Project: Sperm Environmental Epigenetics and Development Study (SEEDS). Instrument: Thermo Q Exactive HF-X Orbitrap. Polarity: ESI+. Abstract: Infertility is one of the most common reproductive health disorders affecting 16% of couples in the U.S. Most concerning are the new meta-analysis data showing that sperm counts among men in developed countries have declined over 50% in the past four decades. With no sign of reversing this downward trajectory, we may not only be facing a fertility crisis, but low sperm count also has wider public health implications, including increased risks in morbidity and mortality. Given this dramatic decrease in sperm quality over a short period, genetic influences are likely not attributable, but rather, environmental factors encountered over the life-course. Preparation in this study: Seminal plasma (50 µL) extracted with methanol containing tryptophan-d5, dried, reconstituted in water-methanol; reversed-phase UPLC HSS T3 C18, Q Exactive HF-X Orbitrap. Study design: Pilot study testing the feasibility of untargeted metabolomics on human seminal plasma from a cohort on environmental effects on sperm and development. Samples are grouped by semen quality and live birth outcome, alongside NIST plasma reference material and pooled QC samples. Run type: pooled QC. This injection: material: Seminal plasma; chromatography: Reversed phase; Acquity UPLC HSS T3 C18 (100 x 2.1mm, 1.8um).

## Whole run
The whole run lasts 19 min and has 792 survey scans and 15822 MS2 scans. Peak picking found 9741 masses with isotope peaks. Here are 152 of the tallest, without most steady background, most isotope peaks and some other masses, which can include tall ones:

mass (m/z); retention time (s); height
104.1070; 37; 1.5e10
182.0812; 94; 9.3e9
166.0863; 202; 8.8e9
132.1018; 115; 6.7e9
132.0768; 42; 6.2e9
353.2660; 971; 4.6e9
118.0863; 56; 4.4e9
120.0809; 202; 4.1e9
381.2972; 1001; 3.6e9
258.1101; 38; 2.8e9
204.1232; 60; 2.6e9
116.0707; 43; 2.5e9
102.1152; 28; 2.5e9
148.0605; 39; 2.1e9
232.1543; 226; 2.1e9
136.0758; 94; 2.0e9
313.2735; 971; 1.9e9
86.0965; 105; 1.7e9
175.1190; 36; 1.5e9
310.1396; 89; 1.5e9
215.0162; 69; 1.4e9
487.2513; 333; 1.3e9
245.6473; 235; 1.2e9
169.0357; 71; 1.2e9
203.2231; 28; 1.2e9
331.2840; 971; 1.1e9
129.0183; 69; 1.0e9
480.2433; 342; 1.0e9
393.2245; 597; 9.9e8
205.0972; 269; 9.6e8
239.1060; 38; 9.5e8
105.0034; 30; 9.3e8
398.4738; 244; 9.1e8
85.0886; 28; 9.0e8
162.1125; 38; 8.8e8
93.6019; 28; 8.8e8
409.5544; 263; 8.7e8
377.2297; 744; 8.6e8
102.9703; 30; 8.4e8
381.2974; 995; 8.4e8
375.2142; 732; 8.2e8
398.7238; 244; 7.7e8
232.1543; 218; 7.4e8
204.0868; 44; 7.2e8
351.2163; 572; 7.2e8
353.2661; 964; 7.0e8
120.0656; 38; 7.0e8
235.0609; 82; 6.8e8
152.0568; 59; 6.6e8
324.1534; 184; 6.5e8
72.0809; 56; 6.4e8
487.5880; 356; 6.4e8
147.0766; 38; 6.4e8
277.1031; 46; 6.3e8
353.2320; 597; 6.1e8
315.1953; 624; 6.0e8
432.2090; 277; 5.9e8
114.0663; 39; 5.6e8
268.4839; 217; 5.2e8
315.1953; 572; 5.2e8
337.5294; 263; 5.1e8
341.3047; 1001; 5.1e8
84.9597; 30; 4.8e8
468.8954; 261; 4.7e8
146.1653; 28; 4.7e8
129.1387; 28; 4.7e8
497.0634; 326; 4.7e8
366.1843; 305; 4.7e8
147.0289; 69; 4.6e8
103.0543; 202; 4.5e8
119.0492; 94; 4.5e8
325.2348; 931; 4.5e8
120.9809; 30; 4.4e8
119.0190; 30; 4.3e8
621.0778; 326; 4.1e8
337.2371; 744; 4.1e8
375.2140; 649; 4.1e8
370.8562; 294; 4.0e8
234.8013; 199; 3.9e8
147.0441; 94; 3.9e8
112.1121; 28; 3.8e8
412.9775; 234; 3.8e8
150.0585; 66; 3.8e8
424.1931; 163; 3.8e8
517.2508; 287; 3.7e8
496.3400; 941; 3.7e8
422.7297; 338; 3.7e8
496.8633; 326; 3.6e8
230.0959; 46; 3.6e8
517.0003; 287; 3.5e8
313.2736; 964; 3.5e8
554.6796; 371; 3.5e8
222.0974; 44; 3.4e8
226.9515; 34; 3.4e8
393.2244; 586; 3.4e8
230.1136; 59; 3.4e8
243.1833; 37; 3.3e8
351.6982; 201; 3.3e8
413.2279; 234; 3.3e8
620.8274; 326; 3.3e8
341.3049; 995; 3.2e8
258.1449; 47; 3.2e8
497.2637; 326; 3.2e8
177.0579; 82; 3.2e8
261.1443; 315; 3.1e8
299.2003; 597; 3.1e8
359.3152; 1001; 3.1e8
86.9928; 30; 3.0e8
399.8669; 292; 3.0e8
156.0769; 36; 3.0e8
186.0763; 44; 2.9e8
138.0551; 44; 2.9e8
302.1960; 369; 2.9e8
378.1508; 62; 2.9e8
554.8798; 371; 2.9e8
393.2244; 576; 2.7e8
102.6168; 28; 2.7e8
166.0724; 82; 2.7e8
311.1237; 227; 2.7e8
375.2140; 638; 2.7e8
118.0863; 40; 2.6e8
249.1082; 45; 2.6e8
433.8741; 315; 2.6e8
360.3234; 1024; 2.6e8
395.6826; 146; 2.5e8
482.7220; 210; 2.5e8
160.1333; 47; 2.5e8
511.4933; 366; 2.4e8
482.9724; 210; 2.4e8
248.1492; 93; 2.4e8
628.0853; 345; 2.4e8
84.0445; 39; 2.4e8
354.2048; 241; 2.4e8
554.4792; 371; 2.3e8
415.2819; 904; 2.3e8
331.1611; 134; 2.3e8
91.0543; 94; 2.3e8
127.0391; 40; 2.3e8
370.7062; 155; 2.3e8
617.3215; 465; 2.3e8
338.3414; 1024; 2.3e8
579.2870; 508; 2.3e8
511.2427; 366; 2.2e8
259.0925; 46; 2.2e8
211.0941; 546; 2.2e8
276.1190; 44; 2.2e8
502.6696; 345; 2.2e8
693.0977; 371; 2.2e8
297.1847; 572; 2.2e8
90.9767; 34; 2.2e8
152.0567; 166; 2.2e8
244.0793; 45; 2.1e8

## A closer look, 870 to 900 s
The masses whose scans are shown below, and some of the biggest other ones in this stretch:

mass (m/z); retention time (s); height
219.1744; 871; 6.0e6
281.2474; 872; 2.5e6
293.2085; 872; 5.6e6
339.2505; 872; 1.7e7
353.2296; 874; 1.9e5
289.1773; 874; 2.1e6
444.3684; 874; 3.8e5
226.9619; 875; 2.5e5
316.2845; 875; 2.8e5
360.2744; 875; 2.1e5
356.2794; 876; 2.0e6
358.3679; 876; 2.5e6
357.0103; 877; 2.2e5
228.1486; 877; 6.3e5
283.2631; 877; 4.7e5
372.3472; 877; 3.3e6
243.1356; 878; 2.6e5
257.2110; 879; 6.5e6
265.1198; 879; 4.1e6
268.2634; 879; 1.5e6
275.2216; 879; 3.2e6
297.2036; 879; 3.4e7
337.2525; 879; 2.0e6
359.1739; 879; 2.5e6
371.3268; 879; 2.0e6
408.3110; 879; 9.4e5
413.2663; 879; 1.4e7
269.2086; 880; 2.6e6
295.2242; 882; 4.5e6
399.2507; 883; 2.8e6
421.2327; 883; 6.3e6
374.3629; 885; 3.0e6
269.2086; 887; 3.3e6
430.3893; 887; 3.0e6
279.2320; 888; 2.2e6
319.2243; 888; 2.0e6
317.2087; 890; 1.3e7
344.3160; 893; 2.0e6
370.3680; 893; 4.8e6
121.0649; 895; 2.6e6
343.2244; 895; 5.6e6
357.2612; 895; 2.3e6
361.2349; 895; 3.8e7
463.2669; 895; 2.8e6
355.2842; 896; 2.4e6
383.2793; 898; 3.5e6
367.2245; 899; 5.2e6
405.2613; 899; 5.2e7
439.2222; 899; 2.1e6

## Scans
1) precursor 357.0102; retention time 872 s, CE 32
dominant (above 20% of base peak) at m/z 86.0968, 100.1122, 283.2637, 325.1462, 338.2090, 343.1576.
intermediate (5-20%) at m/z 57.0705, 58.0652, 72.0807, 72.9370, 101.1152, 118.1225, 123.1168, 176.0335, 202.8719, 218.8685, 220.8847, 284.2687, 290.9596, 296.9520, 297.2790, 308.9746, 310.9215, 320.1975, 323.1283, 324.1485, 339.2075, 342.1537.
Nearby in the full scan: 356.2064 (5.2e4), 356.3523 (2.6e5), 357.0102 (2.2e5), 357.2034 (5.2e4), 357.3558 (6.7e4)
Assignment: Fragments with one fitting formula: 123.1168 C9H15+, 118.1225 C6H16NO+, 100.1122 C6H14N+, 86.0968 C5H12N+, 72.0807 C4H10N+, 58.0652 C3H8N+, 57.0705 C4H9+. The spectrum may be mixed.

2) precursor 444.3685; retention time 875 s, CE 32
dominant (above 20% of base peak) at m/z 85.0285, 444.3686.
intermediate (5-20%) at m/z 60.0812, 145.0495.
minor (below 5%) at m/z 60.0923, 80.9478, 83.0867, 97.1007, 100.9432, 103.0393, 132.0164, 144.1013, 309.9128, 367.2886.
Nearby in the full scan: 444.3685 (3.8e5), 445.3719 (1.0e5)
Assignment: Level 3: CAR 18:0;O | C25H49NO5 | [M+H]+. Only the carbons, unsaturation and extra oxygens of the chain are known.
Fragment ions: 444.3686: C25H50NO5+ precursor; 145.0495: C6H9O4+; 144.1013: C7H14NO2+; 103.0393: C4H7O3+; 85.0285: C4H5O2+; 60.0812: C3H10N+

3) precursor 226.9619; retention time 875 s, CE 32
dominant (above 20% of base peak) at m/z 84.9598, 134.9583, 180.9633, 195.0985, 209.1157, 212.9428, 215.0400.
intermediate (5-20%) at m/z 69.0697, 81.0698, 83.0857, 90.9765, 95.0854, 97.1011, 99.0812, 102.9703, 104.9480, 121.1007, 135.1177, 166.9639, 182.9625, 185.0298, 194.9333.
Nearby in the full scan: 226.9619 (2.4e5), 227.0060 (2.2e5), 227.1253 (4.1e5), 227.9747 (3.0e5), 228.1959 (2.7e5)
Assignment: No annotation. The spectrum may be mixed.

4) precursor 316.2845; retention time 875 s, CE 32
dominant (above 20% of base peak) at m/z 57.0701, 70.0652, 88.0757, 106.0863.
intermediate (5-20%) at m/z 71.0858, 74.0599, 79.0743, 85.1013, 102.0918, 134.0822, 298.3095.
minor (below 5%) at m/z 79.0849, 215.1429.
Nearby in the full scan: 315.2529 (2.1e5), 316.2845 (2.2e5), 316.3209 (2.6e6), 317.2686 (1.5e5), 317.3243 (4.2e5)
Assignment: Composition C18H38NO3+; not identified further. Confidence 1.00.
Structure candidates for C18H37NO3 [M+H]+, most likely first: N,N-bis(2-hydroxyethyl)tetradecanamide, CCCCCCCCCCCCCC(=O)N(CCO)CCO 25%; other 75%
Fragment ions: 134.0822: C5H12NO3+ (loss of C13H26); 106.0863: C4H12NO2+; 102.0918: C5H12NO+; 88.0757: C4H10NO+; 85.1013: C6H13+; 74.0599: C3H8NO+; 71.0858: C5H11+; 70.0652: C4H8N+; 57.0701: C4H9+

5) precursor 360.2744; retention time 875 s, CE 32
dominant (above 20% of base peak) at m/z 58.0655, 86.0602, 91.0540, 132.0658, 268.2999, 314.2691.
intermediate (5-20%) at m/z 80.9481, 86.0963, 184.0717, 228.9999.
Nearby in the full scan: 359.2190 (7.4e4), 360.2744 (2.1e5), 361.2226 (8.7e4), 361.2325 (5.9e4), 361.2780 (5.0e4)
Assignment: Ion formula probably C19H38NO5+. Confidence 0.71. Likely class: Carboxylic acids and derivatives.
Structure candidates for C19H37NO5 [M+H]+, most likely first: 2-[(3-dodecoxy-3-oxopropyl)amino]-3-hydroxybutanoic acid, CCCCCCCCCCCCOC(=O)CCNC(C(=O)O)C(C)O 23%; other 77%
Fragment ions: 314.2691: C18H36NO3+ (loss of CH2O2); 132.0658: C5H10NO3+; 91.0540: C7H7+; 86.0963: C5H12N+; 86.0602: C4H8NO+; 58.0655: C3H8N+

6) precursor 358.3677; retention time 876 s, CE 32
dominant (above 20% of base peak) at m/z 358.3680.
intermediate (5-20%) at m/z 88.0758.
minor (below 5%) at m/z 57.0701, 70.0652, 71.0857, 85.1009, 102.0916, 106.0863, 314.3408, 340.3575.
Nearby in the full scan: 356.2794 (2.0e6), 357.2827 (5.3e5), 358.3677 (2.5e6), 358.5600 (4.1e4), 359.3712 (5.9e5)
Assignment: Composition C22H48NO2+; not identified further. Confidence 1.00.
Fragment ions: 358.3680: C22H48NO2+ precursor; 340.3575: C22H46NO+ (loss of H2O); 85.1009: C6H13+; 71.0857: C5H11+; 57.0701: C4H9+

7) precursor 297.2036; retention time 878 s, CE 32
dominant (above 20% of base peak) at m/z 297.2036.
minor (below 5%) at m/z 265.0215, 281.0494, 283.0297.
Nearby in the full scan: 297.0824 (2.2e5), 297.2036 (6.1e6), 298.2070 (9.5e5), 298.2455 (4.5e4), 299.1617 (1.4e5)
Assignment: Likely siloxane background ion. A better scan would help confirm this. Confidence 0.93.

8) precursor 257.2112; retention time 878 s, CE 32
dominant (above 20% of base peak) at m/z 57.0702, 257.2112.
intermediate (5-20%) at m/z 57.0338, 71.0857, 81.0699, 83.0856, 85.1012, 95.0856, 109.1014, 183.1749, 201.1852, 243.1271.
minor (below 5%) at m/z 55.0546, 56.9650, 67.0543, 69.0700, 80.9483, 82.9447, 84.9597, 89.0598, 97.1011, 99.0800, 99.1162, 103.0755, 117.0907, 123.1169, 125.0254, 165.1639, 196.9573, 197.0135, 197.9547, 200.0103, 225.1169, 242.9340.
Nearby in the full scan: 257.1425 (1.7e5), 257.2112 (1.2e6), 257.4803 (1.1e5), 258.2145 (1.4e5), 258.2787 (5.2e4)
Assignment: Composition C15H29O3+; not identified further. Confidence 1.00. Likely class: Glycerolipids.
Fragment ions: 257.2112: C15H29O3+ precursor; 201.1852: C12H25O2+ (loss of C3H4O); 183.1749: C12H23O+ (loss of C3H6O2); 165.1639: C12H21+ (loss of C3H8O3); 123.1169: C9H15+ (loss of C6H14O3); 117.0907: C6H13O2+ (loss of C9H16O); 109.1014: C8H13+ (loss of C7H16O3); 103.0755: C5H11O2+ (loss of C10H18O); 97.1011: C7H13+ (loss of C8H16O3); 95.0856: C7H11+ (loss of C8H18O3); 85.1012: C6H13+ (loss of C9H16O3); 83.0856: C6H11+ (loss of C9H18O3); 81.0699: C6H9+ (loss of C9H20O3); 71.0857: C5H11+ (loss of C10H18O3); 69.0700: C5H9+ (loss of C10H20O3); 67.0543: C5H7+ (loss of C10H22O3); 57.0702: C4H9+; 57.0338: C3H5O+; 55.0546: C4H7+

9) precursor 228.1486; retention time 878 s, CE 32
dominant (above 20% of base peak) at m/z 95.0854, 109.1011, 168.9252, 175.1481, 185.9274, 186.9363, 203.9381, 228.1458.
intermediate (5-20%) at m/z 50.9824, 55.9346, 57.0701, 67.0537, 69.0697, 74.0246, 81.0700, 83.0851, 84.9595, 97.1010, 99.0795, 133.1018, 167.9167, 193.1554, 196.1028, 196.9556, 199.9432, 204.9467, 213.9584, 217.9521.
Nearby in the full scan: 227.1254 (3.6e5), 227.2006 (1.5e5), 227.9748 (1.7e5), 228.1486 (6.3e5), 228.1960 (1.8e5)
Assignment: Fragments with one fitting formula: 133.1018 C10H13+, 109.1011 C8H13+, 97.1010 C7H13+, 95.0854 C7H11+, 83.0851 C6H11+, 81.0700 C6H9+, 69.0697 C5H9+, 67.0537 C5H7+, 57.0701 C4H9+.

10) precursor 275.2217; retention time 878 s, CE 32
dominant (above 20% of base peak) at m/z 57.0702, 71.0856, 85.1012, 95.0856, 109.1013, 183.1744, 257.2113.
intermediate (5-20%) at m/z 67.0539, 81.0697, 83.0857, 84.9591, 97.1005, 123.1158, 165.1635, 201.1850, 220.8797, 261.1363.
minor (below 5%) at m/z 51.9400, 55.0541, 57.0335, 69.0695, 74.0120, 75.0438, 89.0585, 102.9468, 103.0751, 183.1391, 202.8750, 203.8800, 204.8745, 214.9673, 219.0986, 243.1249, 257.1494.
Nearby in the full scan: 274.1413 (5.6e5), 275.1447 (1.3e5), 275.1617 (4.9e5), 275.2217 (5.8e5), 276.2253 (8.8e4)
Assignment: Lipid MG 12:0 (C15H30O4, [M+H]+); chains and positions are not fixed. Confidence 0.93.
Fragment ions: 257.2113: C15H29O3+ (loss of H2O); 201.1850: C12H25O2+ (loss of C3H6O2); 183.1744: C12H23O+ (loss of C3H8O3); 165.1635: C12H21+; 109.1013: C8H13+; 97.1005: C7H13+ (loss of C8H18O4); 95.0856: C7H11+; 85.1012: C6H13+ (loss of C9H18O4); 83.0857: C6H11+ (loss of C9H20O4); 81.0697: C6H9+; 71.0856: C5H11+; 69.0695: C5H9+; 67.0539: C5H7+; 57.0702: C4H9+; 57.0335: C3H5O+

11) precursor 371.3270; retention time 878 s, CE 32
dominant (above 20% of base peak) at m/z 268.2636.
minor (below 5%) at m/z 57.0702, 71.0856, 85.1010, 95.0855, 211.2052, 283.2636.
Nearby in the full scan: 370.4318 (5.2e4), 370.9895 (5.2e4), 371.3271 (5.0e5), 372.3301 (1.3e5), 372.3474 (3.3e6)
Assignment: Level 2: Myristamidopropyl betaine | C21H43N2O3 | [M]+ | CCCCCCCCCCCCCC(=O)NCCC[N+](C)(C)CC(=O)O Branching and double-bond position are not determined by this spectrum.
Fragment ions: 268.2636: C17H34NO+ (loss of C4H9NO2); 95.0855: C7H11+; 85.1010: C6H13+; 71.0856: C5H11+; 57.0702: C4H9+

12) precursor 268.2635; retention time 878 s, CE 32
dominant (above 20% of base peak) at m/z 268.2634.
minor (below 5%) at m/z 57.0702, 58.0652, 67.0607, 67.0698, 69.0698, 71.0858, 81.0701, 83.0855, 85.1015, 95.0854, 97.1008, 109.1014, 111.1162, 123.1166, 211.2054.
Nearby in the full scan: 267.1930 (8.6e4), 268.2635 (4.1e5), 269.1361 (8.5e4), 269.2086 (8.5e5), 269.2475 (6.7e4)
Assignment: Elutes with scan 11, which has this ion among its fragments, so it may be a piece formed before the scan. Going by this scan only: Composition C17H34NO+; not identified further. Confidence 0.99.
Fragment ions: 268.2634: C17H34NO+ precursor; 211.2054: C14H27O+ (loss of C3H7N); 123.1166: C9H15+ (loss of C8H19NO); 111.1162: C8H15+ (loss of C9H19NO); 109.1014: C8H13+ (loss of C9H21NO); 97.1008: C7H13+ (loss of C10H21NO); 95.0854: C7H11+ (loss of C10H23NO); 85.1015: C6H13+ (loss of C11H21NO); 83.0855: C6H11+ (loss of C11H23NO); 81.0701: C6H9+ (loss of C11H25NO); 71.0858: C5H11+ (loss of C12H23NO); 69.0698: C5H9+ (loss of C12H25NO); 58.0652: C3H8N+; 57.0702: C4H9+

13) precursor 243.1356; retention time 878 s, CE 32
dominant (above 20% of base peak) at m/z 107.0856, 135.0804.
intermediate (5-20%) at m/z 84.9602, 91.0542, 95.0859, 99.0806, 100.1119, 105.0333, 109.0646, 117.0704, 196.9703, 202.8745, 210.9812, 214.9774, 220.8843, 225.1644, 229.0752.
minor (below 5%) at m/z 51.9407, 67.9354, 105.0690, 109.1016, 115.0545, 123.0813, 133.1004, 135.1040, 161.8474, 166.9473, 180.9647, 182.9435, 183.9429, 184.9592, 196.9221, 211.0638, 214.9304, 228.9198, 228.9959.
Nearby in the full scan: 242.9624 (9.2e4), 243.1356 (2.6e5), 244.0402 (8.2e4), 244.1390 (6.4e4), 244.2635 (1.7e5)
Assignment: Fragments with one fitting formula: 135.0804 C9H11O+, 117.0704 C9H9+, 109.0646 C7H9O+, 107.0856 C8H11+, 100.1119 C6H14N+, 99.0806 C6H11O+, 95.0859 C7H11+, 91.0542 C7H7+. The spectrum may be mixed.

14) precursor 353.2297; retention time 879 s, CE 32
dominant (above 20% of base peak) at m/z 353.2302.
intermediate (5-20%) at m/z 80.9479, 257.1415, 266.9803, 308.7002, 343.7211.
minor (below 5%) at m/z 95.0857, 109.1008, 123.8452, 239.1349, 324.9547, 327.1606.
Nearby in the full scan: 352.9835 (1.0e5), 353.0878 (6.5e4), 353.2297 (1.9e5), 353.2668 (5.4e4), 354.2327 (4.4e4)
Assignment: Ion formula probably C18H34NaO5+. Another ion of the same compound would help confirm this. The spectrum may be mixed.

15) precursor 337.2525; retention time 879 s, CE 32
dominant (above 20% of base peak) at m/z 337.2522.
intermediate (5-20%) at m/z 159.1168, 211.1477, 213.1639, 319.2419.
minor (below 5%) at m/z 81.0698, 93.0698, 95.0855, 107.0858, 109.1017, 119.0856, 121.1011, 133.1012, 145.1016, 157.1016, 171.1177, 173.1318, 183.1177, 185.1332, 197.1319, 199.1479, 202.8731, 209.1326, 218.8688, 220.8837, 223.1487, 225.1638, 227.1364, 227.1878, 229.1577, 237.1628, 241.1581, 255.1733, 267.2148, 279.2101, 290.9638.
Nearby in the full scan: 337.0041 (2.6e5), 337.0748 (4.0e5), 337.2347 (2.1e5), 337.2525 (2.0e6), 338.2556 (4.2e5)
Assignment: Composition C24H33O+; not identified further. Confidence 0.99.
Fragment ions: 337.2522: C24H33O+ precursor; 319.2419: C24H31+ (loss of H2O); 279.2101: C21H27+ (loss of C3H6O); 241.1581: C17H21O+ (loss of C7H12); 225.1638: C17H21+ (loss of C7H12O); 223.1487: C17H19+ (loss of C7H14O); 213.1639: C16H21+ (loss of C8H12O); 211.1477: C16H19+ (loss of C8H14O); 209.1326: C16H17+ (loss of C8H16O); 199.1479: C15H19+ (loss of C9H14O); 197.1319: C15H17+ (loss of C9H16O); 185.1332: C14H17+ (loss of C10H16O); 183.1177: C14H15+ (loss of C10H18O); 173.1318: C13H17+ (loss of C11H16O); 171.1177: C13H15+ (loss of C11H18O); 159.1168: C12H15+ (loss of C12H18O); 157.1016: C12H13+ (loss of C12H20O); 145.1016: C11H13+ (loss of C13H20O); 133.1012: C10H13+; 121.1011: C9H13+; 119.0856: C9H11+; 109.1017: C8H13+; 107.0858: C8H11+; 95.0855: C7H11+; 93.0698: C7H9+; 81.0698: C6H9+

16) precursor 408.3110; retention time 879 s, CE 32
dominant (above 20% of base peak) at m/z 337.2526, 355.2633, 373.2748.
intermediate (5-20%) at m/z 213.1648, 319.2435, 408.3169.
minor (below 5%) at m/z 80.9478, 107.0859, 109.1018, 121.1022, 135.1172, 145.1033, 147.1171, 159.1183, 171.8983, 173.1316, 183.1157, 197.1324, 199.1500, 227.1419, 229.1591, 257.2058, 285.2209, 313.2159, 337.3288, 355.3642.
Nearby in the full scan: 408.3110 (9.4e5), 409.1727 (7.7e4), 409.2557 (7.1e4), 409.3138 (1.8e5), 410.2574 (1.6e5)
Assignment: C24H42NO4+; most likely C24H38O4 as [M+NH4]+. No structure assigned. Confidence 0.95. Likely class: Steroids and steroid derivatives.
Structure candidates for C24H38O4 [M+NH4]+, most likely first: 12alpha-hydroxy-3-oxo-5beta-cholan-24-oate, CC(CCC(=O)O)C1CCC2C3CCC4CC(=O)CCC4(C)C3CC(O)C12C 28%; 7alpha-hydroxy-3-oxo-5beta-cholan-24-oate, CC(CCC(=O)O)C1CCC2C3C(O)CC4CC(=O)CCC4(C)C3CCC12C 21%; CC(CCC(=O)O)C1CCC2C3CC(=O)C4CC(O)CCC4(C)C3CCC12C 3%; other 48%
Fragment ions: 373.2748: C24H37O3+ (loss of H2O + NH3); 355.2633: C24H35O2+ (loss of 2 H2O + NH3); 337.2526: C24H33O+; 319.2435: C24H31+; 213.1648: C16H21+

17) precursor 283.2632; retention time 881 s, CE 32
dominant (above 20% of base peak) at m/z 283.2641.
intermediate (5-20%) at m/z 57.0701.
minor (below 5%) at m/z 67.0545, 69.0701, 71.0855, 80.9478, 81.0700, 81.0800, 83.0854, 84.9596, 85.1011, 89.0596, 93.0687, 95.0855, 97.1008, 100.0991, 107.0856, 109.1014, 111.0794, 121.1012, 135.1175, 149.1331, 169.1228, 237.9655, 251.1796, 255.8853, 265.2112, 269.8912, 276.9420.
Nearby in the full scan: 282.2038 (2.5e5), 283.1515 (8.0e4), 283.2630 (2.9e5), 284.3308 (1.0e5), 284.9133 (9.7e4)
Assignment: Composition C18H35O2+; not identified further. Confidence 1.00. Likely class: Fatty Acyls. May be an in-source fragment.
Fragment ions: 283.2641: C18H35O2+ precursor; 169.1228: C10H17O2+ (loss of C8H18); 149.1331: C11H17+; 135.1175: C10H15+; 121.1012: C9H13+; 109.1014: C8H13+ (loss of C10H22O2); 107.0856: C8H11+; 97.1008: C7H13+ (loss of C11H22O2); 95.0855: C7H11+ (loss of C11H24O2); 85.1011: C6H13+ (loss of C12H22O2); 83.0854: C6H11+; 81.0700: C6H9+; 71.0855: C5H11+; 69.0701: C5H9+; 67.0545: C5H7+; 57.0701: C4H9+

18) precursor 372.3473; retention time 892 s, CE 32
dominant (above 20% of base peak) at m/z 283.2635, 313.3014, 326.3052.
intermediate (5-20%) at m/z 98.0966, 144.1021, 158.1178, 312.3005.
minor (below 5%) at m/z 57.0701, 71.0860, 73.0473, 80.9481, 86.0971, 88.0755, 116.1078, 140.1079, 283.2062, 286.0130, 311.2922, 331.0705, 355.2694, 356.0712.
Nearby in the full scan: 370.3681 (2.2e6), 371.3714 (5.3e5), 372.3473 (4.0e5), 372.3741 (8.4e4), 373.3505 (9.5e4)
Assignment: Composition C22H46NO3+; not identified further. Confidence 0.94.
Fragment ions: 326.3052: C20H40NO2+ (loss of C2H6O); 283.2635: C18H35O2+ (loss of C4H11NO); 158.1178: C8H16NO2+; 144.1021: C7H14NO2+; 140.1079: C8H14NO+; 98.0966: C6H12N+; 57.0701: C4H9+

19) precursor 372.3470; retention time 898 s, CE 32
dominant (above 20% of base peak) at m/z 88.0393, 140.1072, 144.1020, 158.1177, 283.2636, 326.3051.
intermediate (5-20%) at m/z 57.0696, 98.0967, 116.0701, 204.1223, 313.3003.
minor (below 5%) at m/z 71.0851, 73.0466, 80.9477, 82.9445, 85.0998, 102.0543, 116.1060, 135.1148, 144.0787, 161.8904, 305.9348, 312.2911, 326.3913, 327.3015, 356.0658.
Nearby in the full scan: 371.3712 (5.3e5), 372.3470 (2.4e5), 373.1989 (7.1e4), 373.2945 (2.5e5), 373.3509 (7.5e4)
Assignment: Composition C22H46NO3+; not identified further. Confidence 0.94.
Fragment ions: 326.3051: C20H40NO2+ (loss of C2H6O); 283.2636: C18H35O2+ (loss of C4H11NO); 158.1177: C8H16NO2+; 144.1020: C7H14NO2+; 140.1072: C8H14NO+; 116.0701: C5H10NO2+; 98.0967: C6H12N+; 88.0393: C3H6NO2+; 57.0696: C4H9+

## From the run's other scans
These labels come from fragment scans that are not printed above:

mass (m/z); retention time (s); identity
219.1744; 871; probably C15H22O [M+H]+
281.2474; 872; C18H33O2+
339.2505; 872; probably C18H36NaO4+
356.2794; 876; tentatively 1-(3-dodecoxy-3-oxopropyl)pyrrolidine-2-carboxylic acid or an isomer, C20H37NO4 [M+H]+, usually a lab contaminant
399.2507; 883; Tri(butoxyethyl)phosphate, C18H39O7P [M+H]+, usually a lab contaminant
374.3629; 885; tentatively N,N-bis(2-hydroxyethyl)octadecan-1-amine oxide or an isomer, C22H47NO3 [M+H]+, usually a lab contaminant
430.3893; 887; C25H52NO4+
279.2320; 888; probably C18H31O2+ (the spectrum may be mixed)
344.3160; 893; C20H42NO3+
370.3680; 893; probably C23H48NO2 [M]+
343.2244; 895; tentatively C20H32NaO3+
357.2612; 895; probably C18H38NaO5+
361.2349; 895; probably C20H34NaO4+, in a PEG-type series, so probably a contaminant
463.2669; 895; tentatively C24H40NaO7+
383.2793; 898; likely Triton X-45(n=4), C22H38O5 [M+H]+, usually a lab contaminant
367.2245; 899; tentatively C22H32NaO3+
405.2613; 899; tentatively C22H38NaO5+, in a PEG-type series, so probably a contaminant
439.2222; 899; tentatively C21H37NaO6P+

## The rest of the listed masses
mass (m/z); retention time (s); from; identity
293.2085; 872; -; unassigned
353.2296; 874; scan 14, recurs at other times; tentatively C18H34NaO5+ (the spectrum may be mixed) (perhaps background, or a peak's tail)
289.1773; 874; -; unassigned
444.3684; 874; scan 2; CAR 18:0;O, C25H49NO5 [M+H]+
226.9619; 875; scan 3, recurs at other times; unassigned (perhaps background, or a peak's tail)
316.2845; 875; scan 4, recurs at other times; C18H38NO3+ (perhaps background, or a peak's tail)
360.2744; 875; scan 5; tentatively C19H38NO5+
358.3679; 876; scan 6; C22H48NO2+
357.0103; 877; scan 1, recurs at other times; unassigned (perhaps background, or a peak's tail)
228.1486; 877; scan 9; unassigned
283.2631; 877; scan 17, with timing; C18H35O2+, probably an in-source fragment of the molecule that gives 372.3472 (C22H46NO3+)
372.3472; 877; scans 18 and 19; C22H46NO3+
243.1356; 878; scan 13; unassigned
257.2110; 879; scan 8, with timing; probably [M+H-H2O]+ of the molecule that gives 275.2216 (MG 12:0)
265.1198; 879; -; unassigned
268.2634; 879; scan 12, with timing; C17H34NO+, probably an in-source fragment of the molecule that gives 371.3268 (putatively Myristamidopropyl betaine or an isomer), usually a lab contaminant
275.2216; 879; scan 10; MG 12:0, C15H30O4 [M+H]+
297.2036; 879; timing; probably [M+Na]+ of the molecule that gives 275.2216 (MG 12:0)
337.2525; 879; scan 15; C24H33O+
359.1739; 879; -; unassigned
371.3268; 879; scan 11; putatively Myristamidopropyl betaine or an isomer, C21H43N2O3 [M]+, usually a lab contaminant
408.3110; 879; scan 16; probably C24H38O4 [M+NH4]+
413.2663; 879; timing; probably [M+Na]+ of the molecule that gives 408.3110 (C24H38O4)
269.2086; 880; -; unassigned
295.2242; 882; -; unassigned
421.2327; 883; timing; probably [M+Na]+ of the molecule that gives 399.2507 (Tri(butoxyethyl)phosphate), usually a lab contaminant
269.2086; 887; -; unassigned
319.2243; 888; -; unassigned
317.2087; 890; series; likely a PEG-type polymer or detergent, in a series 44.026 Da apart in neutral mass
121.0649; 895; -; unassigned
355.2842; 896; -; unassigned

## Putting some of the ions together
- At 879 s, 3 masses probably come from one molecule, MG 12:0 (C15H30O4): 275.2216 [M+H]+, 297.2036 [M+Na]+ and 257.2110 [M+H-H2O]+.
- At 879 s, 2 masses probably come from one molecule, putatively Myristamidopropyl betaine or an isomer (C21H43N2O3), usually a lab contaminant: 371.3268 [M]+ and 268.2634 fragment.
- At 879 s, 2 masses probably come from one molecule, C24H38O4: 408.3110 [M+NH4]+ and 413.2663 [M+Na]+.
- At 883 s, 2 masses probably come from one molecule, Tri(butoxyethyl)phosphate (C18H39O7P), usually a lab contaminant: 399.2507 [M+H]+ and 421.2327 [M+Na]+.